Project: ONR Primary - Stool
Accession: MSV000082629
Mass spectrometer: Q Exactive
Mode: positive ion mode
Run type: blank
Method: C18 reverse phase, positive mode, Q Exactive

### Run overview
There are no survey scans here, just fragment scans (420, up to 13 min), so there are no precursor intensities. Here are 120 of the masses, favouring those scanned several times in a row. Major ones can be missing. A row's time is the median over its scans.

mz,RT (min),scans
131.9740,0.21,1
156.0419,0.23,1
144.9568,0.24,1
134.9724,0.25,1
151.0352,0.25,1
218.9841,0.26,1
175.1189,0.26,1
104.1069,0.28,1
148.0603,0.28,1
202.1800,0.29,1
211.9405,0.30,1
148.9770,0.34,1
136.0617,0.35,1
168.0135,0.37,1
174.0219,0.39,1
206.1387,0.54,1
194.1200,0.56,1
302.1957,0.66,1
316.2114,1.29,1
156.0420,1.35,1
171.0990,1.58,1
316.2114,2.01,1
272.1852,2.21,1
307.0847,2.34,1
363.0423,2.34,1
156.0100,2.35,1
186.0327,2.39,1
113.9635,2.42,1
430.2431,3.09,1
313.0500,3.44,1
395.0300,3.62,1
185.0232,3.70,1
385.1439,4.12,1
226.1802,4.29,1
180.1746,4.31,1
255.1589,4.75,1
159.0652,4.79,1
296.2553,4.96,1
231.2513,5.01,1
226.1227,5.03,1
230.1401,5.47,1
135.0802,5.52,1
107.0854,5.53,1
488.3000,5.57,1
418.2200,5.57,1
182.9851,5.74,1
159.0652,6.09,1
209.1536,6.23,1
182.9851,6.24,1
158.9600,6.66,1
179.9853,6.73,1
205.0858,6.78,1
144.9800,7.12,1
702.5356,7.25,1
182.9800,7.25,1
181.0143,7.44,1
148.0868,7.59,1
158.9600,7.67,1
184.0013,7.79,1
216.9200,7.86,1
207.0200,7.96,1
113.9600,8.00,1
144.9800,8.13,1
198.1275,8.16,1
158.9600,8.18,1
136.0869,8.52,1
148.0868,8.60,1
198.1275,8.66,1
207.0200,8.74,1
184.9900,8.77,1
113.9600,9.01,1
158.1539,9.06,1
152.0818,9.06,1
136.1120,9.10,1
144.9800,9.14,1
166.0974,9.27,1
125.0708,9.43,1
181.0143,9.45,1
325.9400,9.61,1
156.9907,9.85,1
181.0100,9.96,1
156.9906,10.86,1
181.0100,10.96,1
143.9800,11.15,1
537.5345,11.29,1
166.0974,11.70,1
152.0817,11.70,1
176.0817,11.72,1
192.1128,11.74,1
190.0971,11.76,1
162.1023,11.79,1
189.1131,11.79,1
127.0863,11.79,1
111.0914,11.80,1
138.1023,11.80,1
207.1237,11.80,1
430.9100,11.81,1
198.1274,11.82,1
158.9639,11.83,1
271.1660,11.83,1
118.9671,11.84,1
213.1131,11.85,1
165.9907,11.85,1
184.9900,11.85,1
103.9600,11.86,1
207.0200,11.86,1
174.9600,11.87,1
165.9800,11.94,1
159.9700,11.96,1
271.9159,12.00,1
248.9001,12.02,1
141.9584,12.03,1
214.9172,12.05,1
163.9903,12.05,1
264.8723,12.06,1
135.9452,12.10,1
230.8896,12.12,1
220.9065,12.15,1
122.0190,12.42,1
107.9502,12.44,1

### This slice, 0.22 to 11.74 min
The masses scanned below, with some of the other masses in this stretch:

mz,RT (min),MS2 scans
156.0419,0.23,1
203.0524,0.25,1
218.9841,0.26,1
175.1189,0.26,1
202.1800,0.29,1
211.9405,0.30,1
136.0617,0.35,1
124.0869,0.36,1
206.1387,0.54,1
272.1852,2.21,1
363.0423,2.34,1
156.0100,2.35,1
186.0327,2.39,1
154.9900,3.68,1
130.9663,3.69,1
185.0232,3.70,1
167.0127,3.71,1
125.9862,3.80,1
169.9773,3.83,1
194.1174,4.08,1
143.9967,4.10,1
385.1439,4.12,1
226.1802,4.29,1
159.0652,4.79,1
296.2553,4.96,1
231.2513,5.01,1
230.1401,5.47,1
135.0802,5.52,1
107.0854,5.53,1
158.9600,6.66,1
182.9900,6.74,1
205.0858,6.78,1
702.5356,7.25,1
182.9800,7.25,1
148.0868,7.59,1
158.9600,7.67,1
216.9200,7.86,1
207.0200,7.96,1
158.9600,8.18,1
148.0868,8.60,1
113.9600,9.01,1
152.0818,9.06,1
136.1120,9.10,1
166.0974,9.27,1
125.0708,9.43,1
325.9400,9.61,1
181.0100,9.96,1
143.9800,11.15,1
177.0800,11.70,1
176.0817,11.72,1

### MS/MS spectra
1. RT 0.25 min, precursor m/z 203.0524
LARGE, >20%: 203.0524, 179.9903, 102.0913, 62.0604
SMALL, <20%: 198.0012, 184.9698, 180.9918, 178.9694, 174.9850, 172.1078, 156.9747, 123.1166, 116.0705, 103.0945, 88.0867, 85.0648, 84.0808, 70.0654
Best ion formula, uncertain: C6H12NaO6+.

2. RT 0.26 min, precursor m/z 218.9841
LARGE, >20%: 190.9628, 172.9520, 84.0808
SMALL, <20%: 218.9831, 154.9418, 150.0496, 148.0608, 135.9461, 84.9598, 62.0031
Likely inorganic or metal-containing ion. Confidence 0.80.

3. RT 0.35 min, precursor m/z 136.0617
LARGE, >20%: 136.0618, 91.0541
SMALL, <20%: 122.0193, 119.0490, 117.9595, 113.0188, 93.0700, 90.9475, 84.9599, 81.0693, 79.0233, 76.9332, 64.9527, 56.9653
The ion is C5H6N5+. A better scan would help confirm this.

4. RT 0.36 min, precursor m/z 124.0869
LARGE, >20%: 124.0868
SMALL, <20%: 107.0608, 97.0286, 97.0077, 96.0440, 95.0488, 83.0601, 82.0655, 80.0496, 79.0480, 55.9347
Ion C6H10N3+, likely [M+H]+ of C6H9N3; structure open.

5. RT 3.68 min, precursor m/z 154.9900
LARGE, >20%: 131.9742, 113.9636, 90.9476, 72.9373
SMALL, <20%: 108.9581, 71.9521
Likely inorganic or metal-containing ion. Confidence 0.80.

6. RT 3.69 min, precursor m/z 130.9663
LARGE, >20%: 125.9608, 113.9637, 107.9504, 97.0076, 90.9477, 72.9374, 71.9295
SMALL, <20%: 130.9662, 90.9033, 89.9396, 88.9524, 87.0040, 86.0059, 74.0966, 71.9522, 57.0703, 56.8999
Likely inorganic or metal-containing ion. Confidence 0.80.

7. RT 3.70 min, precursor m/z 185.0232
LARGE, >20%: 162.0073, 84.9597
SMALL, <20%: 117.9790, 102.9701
Probably not a sample metabolite as such: calcium adduct ion, CaC5H9N2O3+. A better scan would help confirm this. Confidence 0.91.

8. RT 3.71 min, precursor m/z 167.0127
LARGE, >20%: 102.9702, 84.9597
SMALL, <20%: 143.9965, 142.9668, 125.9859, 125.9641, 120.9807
Likely inorganic or metal-containing ion. Confidence 0.80.

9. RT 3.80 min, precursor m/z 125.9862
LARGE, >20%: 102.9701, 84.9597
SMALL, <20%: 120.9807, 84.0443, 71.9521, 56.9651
Probably not a sample metabolite as such: calcium adduct ion, CaC3H4NO2+. Confidence 0.65.

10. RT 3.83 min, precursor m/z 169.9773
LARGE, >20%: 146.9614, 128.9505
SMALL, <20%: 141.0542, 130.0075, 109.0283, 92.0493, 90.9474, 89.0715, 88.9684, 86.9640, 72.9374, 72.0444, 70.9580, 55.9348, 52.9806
Likely inorganic or metal-containing ion. Confidence 0.80.

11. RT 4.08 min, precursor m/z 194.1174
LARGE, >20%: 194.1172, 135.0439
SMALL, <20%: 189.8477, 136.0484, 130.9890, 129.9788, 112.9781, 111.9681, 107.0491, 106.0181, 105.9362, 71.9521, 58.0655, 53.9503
Ion C11H16NO2+, likely [M]+ of C11H16NO2; structure open. Confidence 0.81.
Chance of each structure for C11H16NO2 [M]+: 0.48 (4-carboxyphenyl)methyl-trimethylazanium, C[N+](C)(C)Cc1ccc(C(=O)O)cc1 | 0.03 (3-carboxyphenyl)methyl-trimethylazanium, C[N+](C)(C)Cc1cccc(C(=O)O)c1 | 0.49 something else
Peaks: 194.1172 precursor | 135.0439 C8H7O2+ | 58.0655 C3H8N+

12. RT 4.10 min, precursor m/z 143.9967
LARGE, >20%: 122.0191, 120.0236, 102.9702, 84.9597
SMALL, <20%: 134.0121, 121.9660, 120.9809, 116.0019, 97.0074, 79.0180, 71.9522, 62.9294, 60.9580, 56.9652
Likely inorganic or metal-containing ion. A better scan would help confirm this. Confidence 0.78.

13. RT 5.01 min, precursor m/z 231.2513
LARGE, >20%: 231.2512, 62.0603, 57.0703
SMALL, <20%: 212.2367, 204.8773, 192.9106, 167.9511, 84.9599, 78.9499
Unknown.

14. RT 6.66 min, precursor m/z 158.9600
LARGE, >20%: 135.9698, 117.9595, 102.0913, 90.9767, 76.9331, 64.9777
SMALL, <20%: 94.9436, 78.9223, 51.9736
Likely inorganic or metal-containing ion. Confidence 0.80.

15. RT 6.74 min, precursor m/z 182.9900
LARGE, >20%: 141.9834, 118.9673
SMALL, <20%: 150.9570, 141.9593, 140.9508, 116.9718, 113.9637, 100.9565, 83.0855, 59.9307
Likely inorganic or metal-containing ion. Confidence 0.80.

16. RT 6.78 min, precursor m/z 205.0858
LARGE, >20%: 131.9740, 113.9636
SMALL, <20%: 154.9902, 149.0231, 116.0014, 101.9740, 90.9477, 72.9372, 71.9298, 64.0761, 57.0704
The ion is C12H13O3+. A better scan would help confirm this. Much of the strong signal is not assigned to this ion.

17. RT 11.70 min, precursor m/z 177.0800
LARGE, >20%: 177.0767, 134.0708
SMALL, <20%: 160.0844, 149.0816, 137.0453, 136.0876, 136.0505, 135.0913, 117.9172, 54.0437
Unassigned.

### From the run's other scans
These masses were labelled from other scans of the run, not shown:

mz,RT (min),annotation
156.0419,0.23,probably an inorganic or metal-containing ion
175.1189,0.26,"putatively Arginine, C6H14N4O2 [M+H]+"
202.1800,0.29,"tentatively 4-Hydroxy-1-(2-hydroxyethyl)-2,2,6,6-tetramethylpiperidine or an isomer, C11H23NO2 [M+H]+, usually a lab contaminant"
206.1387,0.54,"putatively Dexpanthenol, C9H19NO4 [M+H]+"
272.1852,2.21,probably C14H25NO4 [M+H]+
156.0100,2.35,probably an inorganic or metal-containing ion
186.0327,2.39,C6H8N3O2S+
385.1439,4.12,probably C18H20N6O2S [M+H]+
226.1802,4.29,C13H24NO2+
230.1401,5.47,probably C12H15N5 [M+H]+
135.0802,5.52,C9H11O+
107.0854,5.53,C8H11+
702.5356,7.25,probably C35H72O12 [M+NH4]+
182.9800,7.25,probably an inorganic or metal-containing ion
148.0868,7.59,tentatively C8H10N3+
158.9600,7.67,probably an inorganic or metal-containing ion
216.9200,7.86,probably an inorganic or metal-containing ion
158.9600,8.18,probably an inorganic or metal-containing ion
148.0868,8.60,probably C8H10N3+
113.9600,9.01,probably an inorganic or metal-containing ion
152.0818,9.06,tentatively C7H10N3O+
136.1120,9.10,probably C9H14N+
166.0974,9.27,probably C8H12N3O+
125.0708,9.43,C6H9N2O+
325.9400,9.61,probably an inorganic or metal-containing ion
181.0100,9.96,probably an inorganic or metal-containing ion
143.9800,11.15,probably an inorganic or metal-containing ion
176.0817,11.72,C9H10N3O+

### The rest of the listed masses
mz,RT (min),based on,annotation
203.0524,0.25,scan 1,tentatively C6H12NaO6+
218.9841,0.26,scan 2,probably an inorganic or metal-containing ion
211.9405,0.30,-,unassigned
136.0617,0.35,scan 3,probably C5H6N5+
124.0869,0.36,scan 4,probably C6H9N3 [M+H]+
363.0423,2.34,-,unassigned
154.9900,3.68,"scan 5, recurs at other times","probably an inorganic or metal-containing ion (perhaps background, or a peak's tail)"
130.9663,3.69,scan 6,probably an inorganic or metal-containing ion
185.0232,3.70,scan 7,probably a calcium adduct ion
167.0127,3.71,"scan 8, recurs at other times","probably an inorganic or metal-containing ion (perhaps background, or a peak's tail)"
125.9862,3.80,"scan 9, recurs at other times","probably a calcium adduct ion (perhaps background, or a peak's tail)"
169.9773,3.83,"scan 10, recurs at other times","probably an inorganic or metal-containing ion (perhaps background, or a peak's tail)"
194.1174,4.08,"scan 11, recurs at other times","probably C11H16NO2 [M]+ (perhaps background, or a peak's tail)"
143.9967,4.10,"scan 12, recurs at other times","probably an inorganic or metal-containing ion (perhaps background, or a peak's tail)"
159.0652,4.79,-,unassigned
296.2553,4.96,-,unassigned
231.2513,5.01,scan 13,unassigned
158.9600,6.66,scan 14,probably an inorganic or metal-containing ion
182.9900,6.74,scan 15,probably an inorganic or metal-containing ion
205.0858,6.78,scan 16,probably C12H13O3+ (the spectrum may be mixed)
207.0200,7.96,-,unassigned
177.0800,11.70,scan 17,unassigned